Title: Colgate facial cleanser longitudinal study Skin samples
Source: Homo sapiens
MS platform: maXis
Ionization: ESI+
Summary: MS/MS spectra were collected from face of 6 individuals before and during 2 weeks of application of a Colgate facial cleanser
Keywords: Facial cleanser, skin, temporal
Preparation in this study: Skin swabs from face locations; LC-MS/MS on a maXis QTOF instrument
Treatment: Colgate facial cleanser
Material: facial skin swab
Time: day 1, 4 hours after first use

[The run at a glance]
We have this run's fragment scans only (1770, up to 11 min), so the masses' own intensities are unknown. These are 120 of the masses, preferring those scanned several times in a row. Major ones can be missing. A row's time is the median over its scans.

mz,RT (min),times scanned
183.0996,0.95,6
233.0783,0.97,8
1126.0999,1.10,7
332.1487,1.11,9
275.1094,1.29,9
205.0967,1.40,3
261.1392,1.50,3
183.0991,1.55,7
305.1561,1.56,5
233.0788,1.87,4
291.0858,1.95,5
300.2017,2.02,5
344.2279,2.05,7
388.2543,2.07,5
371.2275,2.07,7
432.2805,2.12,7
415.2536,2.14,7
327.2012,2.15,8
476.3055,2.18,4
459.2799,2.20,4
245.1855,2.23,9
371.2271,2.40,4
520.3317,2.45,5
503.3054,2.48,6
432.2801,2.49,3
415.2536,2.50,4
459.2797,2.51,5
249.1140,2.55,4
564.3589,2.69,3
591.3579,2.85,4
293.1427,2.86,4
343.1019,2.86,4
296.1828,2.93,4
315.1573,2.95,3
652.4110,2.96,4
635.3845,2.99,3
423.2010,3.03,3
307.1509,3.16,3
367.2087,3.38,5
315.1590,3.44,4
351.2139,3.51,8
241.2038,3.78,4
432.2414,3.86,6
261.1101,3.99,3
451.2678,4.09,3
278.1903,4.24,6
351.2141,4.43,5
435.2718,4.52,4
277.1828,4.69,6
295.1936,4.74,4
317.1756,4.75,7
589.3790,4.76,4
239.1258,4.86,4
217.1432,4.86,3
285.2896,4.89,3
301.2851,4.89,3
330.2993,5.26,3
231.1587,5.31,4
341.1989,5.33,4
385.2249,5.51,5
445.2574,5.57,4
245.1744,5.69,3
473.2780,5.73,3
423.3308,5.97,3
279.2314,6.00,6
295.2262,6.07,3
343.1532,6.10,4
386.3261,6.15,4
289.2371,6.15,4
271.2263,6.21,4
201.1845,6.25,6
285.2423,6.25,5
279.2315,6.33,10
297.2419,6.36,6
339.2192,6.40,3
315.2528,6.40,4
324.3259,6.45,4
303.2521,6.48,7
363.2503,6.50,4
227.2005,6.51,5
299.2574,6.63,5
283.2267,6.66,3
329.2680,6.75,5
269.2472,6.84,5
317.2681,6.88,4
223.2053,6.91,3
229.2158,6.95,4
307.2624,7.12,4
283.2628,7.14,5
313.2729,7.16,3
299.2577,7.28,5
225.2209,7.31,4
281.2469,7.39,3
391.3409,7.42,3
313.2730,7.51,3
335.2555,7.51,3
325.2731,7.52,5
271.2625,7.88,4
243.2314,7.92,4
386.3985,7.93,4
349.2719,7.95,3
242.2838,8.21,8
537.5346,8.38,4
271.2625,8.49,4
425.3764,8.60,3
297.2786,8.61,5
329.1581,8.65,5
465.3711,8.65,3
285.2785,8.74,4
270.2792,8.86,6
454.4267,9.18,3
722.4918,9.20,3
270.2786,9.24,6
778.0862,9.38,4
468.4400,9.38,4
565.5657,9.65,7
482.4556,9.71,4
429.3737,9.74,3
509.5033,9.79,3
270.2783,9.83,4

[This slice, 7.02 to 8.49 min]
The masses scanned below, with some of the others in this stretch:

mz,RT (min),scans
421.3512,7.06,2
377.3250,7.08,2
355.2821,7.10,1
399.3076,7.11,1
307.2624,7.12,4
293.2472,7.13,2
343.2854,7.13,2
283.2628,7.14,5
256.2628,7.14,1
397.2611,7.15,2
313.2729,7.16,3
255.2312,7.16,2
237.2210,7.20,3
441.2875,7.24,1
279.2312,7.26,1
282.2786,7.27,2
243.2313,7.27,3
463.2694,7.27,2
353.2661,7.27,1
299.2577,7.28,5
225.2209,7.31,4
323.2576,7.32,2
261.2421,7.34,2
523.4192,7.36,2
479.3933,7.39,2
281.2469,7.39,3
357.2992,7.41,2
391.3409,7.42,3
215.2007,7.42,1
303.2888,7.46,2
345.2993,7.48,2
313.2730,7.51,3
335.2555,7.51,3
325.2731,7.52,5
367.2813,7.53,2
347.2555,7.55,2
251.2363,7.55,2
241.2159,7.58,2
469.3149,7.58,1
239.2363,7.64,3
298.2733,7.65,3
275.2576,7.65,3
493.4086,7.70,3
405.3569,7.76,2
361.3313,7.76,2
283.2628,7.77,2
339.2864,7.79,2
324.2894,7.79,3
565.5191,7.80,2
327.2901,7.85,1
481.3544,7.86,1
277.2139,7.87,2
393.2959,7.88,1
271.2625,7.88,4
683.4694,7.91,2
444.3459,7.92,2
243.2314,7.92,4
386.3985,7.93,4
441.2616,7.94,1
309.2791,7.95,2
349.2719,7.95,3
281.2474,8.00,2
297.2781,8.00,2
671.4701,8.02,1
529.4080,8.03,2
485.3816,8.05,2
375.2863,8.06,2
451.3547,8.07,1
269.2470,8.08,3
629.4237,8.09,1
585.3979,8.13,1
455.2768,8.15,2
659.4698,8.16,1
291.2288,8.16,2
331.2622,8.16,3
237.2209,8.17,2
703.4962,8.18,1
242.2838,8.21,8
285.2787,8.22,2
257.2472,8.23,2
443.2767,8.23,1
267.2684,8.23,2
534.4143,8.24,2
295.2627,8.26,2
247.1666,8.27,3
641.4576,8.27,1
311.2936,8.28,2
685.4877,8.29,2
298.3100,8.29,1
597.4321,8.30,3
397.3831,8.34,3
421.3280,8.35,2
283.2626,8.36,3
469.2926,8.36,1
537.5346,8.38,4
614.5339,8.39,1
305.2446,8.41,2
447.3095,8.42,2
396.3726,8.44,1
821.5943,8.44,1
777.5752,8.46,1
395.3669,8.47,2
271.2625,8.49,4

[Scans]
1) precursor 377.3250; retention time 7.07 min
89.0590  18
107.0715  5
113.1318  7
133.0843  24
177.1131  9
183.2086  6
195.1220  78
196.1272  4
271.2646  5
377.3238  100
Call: C21H45O5+; most likely C21H44O5 as [M+H]+. No structure assigned. Class: Organooxygen compounds.
Structure candidates for C21H44O5 [M+H]+, most likely first: 43% 2-[2-[2-(2-tridecoxyethoxy)ethoxy]ethoxy]ethanol, CCCCCCCCCCCCCOCCOCCOCCOCCO | 5% 2-[2-[2-[2-(11-methyldodecoxy)ethoxy]ethoxy]ethoxy]ethanol, CC(C)CCCCCCCCCCOCCOCCOCCOCCO | 52% none of these
Fragment ions: 377.3238 precursor | 271.2646 C17H35O2+ | 195.1220 C8H19O5+ | 113.1318 C8H17+

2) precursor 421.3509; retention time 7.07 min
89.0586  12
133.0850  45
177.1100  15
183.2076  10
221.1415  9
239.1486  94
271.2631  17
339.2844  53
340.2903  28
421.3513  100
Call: C23H49O6+; most likely C23H48O6 as [M+H]+. No structure assigned. This scan alone may not settle the call.
Structure candidates for C23H48O6 [M+H]+, most likely first: 30% 2-[2-[2-[2-(2-tridecoxyethoxy)ethoxy]ethoxy]ethoxy]ethanol, CCCCCCCCCCCCCOCCOCCOCCOCCOCCO | 8% CCCCCCCOCCOCCOCCOCCOCCOCCCCCC | 8% CCCCCCCCOCCOCCOCCOCCOCCOCCCCC | 4% CCC(CCCCCCOCCOCCOCCOCCOCCO)CC(C)C | 4% CCCCCCCC(CCCCC)OCCOCCOCCOCCOCCO | 46% none of these
Fragment ions: 421.3513 precursor | 271.2631 C17H35O2+ | 239.1486 C10H23O6+

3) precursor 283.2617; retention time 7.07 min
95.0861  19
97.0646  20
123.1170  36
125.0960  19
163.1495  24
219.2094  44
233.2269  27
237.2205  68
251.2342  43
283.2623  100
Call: Ion formula C18H35O2+; adduct and structure open. Class: Fatty Acyls.
Fragment ions: 283.2623 precursor | 251.2342 C17H31O+ loss of CH4O | 237.2205 C16H29O+ loss of C2H6O | 233.2269 C17H29+ | 219.2094 C16H27+ | 125.0960 C8H13O+ | 123.1170 C9H15+ | 97.0646 C6H9O+ | 95.0861 C7H11+

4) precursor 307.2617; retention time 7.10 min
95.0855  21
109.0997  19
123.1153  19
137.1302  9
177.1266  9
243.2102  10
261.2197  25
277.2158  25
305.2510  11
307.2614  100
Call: Ion formula C20H35O2+; adduct and structure open. Class: Fatty Acyls.
Fragment ions: 307.2614 precursor | 277.2158 C18H29O2+ loss of C2H6 | 261.2197 C18H29O+ loss of C2H6O | 243.2102 C18H27+ | 177.1266 C12H17O+ | 123.1153 C9H15+ | 109.0997 C8H13+ | 95.0855 C7H11+

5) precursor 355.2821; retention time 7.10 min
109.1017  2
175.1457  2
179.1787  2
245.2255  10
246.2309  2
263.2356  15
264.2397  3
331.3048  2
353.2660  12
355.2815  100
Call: Ion formula C21H39O4+; adduct and structure open.
Fragment ions: 355.2815 precursor | 263.2356 C18H31O+ loss of C3H8O3 | 245.2255 C18H29+ | 179.1787 C13H23+ | 109.1017 C8H13+

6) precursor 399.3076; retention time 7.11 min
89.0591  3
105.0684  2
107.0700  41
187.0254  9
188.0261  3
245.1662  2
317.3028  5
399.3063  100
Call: Comes out with scan 1, and the two masses fit one molecule, C21H44O5, as [M+H]+ there and [M+Na]+ here. That would make the ion C21H44NaO5+.
Fragment ions: 399.3063 precursor | 317.3028 C19H41O3+ loss of C2H3NaO2 | 107.0700 C4H11O3+

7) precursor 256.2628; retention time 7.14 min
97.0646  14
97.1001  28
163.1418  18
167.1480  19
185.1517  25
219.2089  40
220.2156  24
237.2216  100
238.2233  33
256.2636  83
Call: Ion formula probably C16H34NO+. Some main peaks are unassigned, so the spectrum may be mixed.

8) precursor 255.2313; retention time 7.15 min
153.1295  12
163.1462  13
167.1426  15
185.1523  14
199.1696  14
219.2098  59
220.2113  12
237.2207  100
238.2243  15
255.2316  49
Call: Ion formula C16H31O2+; adduct and structure open.
Fragment ions: 255.2316 precursor | 237.2207 C16H29O+ loss of H2O | 219.2098 C16H27+ loss of 2 H2O | 199.1696 C12H23O2+ loss of C4H8 | 185.1523 C11H21O2+ loss of C5H10 | 167.1426 C11H19O+ loss of C5H12O

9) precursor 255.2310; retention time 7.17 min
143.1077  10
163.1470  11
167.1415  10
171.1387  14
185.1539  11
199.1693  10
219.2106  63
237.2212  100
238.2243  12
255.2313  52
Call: Tentative: FA 16:1 (C16H30O2, [M+H]+). Double-bond position and branching are not determined. Class: fatty acid.
Fragment ions: 255.2313 precursor | 237.2212 C16H29O+ loss of H2O | 219.2106 C16H27+ loss of 2 H2O | 199.1693 C12H23O2+ loss of C4H8 | 185.1539 C11H21O2+ loss of C5H10 | 171.1387 C10H19O2+ loss of C6H12 | 167.1415 C11H19O+ loss of C5H12O

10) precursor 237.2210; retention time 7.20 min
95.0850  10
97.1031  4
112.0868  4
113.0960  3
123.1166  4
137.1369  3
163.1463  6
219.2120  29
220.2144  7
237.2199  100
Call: Ion formula C16H29O+; adduct and structure open. Possibly formed in the source.
Fragment ions: 237.2199 precursor | 219.2120 C16H27+ loss of H2O | 123.1166 C9H15+ | 113.0960 C7H13O+ | 95.0850 C7H11+

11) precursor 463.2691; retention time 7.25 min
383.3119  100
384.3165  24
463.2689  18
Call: Likely 2-[2-(2-pentadecoxyethoxy)ethoxy]ethyl hydrogen sulfate, CCCCCCCCCCCCCCCOCCOCCOCCOS(=O)(=O)O or a close isomer (C21H44O7S, [M+Na]+). Class: Organic sulfuric acids and derivatives.
Fragment ions: 463.2689 precursor | 383.3119 C21H44NaO4+ loss of SO3

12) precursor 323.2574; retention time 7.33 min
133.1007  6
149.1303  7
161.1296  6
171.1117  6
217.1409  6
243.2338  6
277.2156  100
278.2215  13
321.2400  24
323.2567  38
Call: C20H35O3+; most likely C20H34O3 as [M+H]+. No structure assigned. Class: Fatty Acyls.
Fragment ions: 323.2567 precursor | 277.2156 C18H29O2+ loss of C2H6O | 133.1007 C10H13+

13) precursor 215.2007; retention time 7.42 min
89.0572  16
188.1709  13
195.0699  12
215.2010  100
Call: Ion formula C13H27O2+; adduct and structure open. This scan alone may not settle the call.

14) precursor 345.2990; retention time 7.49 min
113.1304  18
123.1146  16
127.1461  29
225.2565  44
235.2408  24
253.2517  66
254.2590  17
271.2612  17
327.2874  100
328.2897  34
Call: Likely the lipid MG 17:0 (C20H40O4, [M+H]+).
Fragment ions: 327.2874 C20H39O3+ loss of H2O | 271.2612 C17H35O2+ loss of C3H6O2 | 253.2517 C17H33O+ loss of C3H8O3 | 235.2408 C17H31+ | 225.2565 C16H33+

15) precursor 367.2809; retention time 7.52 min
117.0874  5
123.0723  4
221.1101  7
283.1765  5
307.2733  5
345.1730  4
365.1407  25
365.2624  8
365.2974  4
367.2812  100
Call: Elutes with scan 14, and together they fit one molecule, C20H40O4, as [M+H]+ there and [M+Na]+ here. That would make the ion C20H40NaO4+.

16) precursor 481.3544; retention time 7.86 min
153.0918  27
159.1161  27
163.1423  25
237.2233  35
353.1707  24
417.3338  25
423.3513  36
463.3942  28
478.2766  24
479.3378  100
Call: By mass alone: 159.1161 C12H15+, 153.0918 C9H13O2+.

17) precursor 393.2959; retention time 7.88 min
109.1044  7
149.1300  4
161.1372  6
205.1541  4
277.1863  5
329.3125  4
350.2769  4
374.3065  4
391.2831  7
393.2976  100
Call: Ion formula probably C24H41O4+. This scan alone may not settle the call.

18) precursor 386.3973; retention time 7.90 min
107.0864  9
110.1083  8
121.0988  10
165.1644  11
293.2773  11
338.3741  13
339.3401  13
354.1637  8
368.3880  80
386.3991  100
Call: Ion formula probably C24H52NO2+.
Fragment ions: 386.3991 precursor | 368.3880 C24H50NO+ loss of H2O | 165.1644 C12H21+ | 107.0864 C8H11+

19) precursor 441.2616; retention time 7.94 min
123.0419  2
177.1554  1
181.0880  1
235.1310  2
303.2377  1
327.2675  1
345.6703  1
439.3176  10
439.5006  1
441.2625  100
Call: Ion formula probably C27H37O5+. This scan alone may not settle the call.

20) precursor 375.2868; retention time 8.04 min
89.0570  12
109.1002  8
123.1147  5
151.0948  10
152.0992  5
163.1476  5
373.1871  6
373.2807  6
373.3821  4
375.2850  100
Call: Ion formula probably C24H39O3+. This scan alone may not settle the call.

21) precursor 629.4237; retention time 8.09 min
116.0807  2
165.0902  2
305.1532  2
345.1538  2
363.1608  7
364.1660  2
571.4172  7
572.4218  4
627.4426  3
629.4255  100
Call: Ion formula probably C32H62NaO10+.

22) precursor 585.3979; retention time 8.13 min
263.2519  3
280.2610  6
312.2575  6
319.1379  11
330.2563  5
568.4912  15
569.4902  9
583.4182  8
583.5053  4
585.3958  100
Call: Ion formula C30H58NaO9+; adduct and structure open. This scan alone may not settle the call.

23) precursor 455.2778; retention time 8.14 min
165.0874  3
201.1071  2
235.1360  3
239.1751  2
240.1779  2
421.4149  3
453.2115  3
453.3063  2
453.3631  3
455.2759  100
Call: Not annotated.

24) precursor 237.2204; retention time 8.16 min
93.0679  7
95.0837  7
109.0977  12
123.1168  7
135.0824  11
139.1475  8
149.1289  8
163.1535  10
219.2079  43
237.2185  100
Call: Ion formula C16H29O+; adduct and structure open. This scan alone may not settle the call.

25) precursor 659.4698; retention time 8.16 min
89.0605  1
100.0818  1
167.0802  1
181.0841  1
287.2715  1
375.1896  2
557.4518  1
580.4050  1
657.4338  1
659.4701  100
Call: Ion formula probably C34H68NaO10+. This ion alone may not settle the call.

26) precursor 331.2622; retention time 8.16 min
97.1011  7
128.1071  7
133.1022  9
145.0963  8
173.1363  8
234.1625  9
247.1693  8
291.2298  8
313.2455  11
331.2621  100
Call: Ion formula probably C22H35O2+.

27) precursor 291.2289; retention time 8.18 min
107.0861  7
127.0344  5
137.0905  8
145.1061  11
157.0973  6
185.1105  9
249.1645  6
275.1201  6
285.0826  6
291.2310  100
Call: Ion formula C17H32NaO2+; adduct and structure open. This ion alone may not settle the call.

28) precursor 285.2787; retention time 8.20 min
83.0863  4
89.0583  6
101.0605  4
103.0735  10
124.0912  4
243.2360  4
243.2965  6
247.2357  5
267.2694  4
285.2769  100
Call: C18H37O2+; most likely C18H36O2 as [M+H]+. No structure assigned.

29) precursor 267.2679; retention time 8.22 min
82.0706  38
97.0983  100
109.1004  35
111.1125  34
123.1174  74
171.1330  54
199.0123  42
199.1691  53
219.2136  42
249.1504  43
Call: Ion formula probably C18H35O+. Some main peaks are unassigned, so the spectrum may be mixed.

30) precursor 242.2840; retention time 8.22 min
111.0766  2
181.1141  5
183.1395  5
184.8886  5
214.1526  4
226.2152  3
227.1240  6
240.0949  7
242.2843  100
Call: Ion formula probably C16H36N+.

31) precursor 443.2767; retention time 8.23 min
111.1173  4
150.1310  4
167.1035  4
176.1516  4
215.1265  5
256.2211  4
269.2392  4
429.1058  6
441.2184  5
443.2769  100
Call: Ion formula probably C25H40NaO5+. This ion alone may not settle the call.

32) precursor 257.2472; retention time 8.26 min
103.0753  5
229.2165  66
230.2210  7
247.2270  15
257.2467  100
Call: Tentatively Ethyl myristate, CCCCCCCCCCCCCC(=O)OCC or a related isomer (C16H32O2, [M+H]+).
Fragment ions: 257.2467 precursor | 229.2165 C14H29O2+ loss of C2H4 | 103.0753 C5H11O2+

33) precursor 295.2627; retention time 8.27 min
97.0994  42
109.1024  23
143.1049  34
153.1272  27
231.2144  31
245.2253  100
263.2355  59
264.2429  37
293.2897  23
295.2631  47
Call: Tentatively the lipid FA 18:2 methyl ester (C19H34O2, [M+H]+).

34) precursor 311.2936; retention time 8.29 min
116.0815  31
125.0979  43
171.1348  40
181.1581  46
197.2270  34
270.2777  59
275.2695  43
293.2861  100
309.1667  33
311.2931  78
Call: Ion formula C20H39O2+; adduct and structure open. Some main peaks are unassigned, so the spectrum may be mixed.

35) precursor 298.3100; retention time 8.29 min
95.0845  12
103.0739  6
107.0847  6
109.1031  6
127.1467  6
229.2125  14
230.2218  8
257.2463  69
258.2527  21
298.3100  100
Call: Ion formula probably C19H40NO+.

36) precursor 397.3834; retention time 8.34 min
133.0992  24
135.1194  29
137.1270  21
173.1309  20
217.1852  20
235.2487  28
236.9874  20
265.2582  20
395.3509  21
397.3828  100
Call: Ion formula probably C29H49+. This scan alone may not settle the call. Some main peaks are unassigned, so the spectrum may be mixed.

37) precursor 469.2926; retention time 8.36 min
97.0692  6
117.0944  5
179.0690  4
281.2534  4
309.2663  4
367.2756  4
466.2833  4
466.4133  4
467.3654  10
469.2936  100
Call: Ion formula C27H42NaO5+; adduct and structure open. This ion alone may not settle the call.

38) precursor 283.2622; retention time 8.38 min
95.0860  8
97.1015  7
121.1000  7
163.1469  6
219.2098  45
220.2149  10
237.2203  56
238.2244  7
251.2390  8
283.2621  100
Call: C18H35O2+; most likely C18H34O2 as [M+H]+. No structure assigned. Class: Fatty Acyls.
Fragment ions: 283.2621 precursor | 237.2203 C16H29O+ loss of C2H6O | 219.2098 C16H27+ | 121.1000 C9H13+ | 97.1015 C7H13+ | 95.0860 C7H11+

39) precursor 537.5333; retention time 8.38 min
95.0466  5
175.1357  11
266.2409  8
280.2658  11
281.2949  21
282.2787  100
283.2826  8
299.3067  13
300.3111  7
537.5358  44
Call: Ion formula probably C34H69N2O2+.
Structure candidates for C34H68N2O2 [M+H]+, most likely first: 29% N-[2-(hexadecanoylamino)ethyl]hexadecanamide, CCCCCCCCCCCCCCCC(=O)NCCNC(=O)CCCCCCCCCCCCCCC | 71% none of these
Fragment ions: 537.5358 precursor | 299.3067 C18H39N2O+ | 282.2787 C18H36NO+ | 281.2949 C18H37N2+

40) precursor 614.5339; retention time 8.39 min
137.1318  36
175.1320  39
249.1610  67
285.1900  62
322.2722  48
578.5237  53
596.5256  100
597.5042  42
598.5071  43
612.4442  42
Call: Ion formula probably C36H72NO6+. Some main peaks are unassigned, so the spectrum may be mixed.

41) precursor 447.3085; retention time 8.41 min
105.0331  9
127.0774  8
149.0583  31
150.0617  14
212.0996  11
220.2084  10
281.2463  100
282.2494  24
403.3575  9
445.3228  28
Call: Ion formula probably C27H43O5+.
Fragment ions: 281.2463 C18H33O2+ | 149.0583 C9H9O2+ | 105.0331 C7H5O+

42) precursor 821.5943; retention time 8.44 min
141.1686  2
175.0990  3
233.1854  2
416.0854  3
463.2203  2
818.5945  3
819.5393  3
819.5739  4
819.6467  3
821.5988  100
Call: Ion formula probably C42H86NaO13+. This ion alone may not settle the call.

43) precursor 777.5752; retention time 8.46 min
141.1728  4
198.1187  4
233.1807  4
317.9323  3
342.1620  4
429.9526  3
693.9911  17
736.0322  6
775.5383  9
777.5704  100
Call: Ion formula probably C40H82NaO12+. This ion alone may not settle the call.

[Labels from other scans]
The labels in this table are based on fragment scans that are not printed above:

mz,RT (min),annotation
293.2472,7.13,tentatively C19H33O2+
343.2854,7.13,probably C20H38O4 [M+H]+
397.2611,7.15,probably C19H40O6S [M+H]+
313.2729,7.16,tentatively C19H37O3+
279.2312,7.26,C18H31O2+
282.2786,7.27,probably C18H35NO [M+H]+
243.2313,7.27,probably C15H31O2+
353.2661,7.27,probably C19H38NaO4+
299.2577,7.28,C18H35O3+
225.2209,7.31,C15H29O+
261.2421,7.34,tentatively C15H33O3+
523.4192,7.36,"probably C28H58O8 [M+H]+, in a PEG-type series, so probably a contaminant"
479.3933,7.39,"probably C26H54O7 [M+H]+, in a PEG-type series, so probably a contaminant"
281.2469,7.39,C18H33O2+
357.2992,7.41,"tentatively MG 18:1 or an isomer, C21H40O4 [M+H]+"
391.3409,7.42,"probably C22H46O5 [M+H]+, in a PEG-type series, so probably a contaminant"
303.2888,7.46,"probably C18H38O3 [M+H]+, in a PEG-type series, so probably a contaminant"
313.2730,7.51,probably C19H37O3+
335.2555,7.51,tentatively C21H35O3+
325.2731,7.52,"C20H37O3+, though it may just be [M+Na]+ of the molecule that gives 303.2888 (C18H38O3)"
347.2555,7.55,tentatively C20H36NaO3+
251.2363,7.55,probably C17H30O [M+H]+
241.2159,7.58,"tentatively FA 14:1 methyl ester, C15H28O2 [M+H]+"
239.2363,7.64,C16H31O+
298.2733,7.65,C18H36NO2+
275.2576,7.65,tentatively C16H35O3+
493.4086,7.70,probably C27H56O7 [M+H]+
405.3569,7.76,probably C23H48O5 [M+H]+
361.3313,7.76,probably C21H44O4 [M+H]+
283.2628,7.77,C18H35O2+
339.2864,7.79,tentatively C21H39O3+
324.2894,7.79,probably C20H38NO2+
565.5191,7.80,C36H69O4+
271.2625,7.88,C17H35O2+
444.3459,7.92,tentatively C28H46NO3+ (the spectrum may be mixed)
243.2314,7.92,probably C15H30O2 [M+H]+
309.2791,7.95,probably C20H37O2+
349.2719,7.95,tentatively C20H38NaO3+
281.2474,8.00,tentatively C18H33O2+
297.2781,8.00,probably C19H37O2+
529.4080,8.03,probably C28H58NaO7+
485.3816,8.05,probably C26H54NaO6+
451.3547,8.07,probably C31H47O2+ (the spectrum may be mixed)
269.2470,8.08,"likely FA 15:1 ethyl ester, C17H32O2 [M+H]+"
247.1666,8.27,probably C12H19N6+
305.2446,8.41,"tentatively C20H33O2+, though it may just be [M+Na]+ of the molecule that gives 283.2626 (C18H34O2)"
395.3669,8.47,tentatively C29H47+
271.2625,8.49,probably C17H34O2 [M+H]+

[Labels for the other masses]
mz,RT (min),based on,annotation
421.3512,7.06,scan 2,probably C23H48O6 [M+H]+
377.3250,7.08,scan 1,probably C21H44O5 [M+H]+
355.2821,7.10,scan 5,C21H39O4+
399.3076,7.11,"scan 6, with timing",probably [M+Na]+ of the molecule that gives 377.3250 (C21H44O5)
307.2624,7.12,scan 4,C20H35O2+
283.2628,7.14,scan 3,C18H35O2+
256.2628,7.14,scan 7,tentatively C16H34NO+ (the spectrum may be mixed)
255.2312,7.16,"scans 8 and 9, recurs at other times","tentatively FA 16:1 or an isomer, C16H30O2 [M+H]+ (perhaps background, or a peak's tail)"
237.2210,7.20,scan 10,C16H29O+
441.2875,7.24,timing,"probably [M+H]+ of the molecule that gives 463.2694 (C21H44O7S), usually a lab contaminant"
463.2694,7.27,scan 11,"likely 2-[2-(2-pentadecoxyethoxy)ethoxy]ethyl hydrogen sulfate or an isomer, C21H44O7S [M+Na]+, usually a lab contaminant"
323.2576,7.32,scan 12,probably C20H34O3 [M+H]+
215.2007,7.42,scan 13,probably C13H27O2+
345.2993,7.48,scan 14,"likely MG 17:0, C20H40O4 [M+H]+"
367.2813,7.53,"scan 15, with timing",probably [M+Na]+ of the molecule that gives 345.2993 (likely MG 17:0)
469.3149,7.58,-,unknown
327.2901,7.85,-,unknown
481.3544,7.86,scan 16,unknown
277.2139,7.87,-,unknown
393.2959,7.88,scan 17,tentatively C24H41O4+
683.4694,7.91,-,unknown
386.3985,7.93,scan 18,tentatively C24H52NO2+
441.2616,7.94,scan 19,tentatively C27H37O5+
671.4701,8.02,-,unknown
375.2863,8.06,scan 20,tentatively C24H39O3+
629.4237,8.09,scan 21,tentatively C32H62NaO10+
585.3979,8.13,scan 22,probably C30H58NaO9+
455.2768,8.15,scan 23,unknown
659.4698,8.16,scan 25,tentatively C34H68NaO10+
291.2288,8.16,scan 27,probably C17H32NaO2+
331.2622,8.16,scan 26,tentatively C22H35O2+
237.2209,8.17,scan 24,probably C16H29O+
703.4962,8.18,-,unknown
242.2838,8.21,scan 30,tentatively C16H36N+
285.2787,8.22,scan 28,probably C18H36O2 [M+H]+
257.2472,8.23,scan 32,"tentatively Ethyl myristate or an isomer, C16H32O2 [M+H]+"
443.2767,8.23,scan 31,tentatively C25H40NaO5+
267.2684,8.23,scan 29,tentatively C18H35O+ (the spectrum may be mixed)
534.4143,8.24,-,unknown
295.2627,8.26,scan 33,"tentatively FA 18:2 methyl ester, C19H34O2 [M+H]+"
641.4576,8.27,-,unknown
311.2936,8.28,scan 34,probably C20H39O2+ (the spectrum may be mixed)
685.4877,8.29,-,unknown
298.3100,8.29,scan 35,tentatively C19H40NO+
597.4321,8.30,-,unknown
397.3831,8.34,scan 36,tentatively C29H49+ (the spectrum may be mixed)
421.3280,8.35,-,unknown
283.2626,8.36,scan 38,probably C18H34O2 [M+H]+
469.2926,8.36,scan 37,probably C27H42NaO5+
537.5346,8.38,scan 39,tentatively C34H69N2O2+
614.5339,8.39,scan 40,tentatively C36H72NO6+ (the spectrum may be mixed)
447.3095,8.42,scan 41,tentatively C27H43O5+
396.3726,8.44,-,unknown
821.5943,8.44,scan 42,tentatively C42H86NaO13+
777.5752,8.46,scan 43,tentatively C40H82NaO12+

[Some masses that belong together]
- At 7.08 min, 2 masses probably come from one molecule, C21H44O5: 377.3250 [M+H]+ and 399.3076 [M+Na]+.
- At 7.27 min, 2 masses probably come from one molecule, likely 2-[2-(2-pentadecoxyethoxy)ethoxy]ethyl hydrogen sulfate or an isomer (C21H44O7S), usually a lab contaminant: 463.2694 [M+Na]+ and 441.2875 [M+H]+.
- At 7.48 min, 2 masses probably come from one molecule, likely MG 17:0 (C20H40O4): 345.2993 [M+H]+ and 367.2813 [M+Na]+.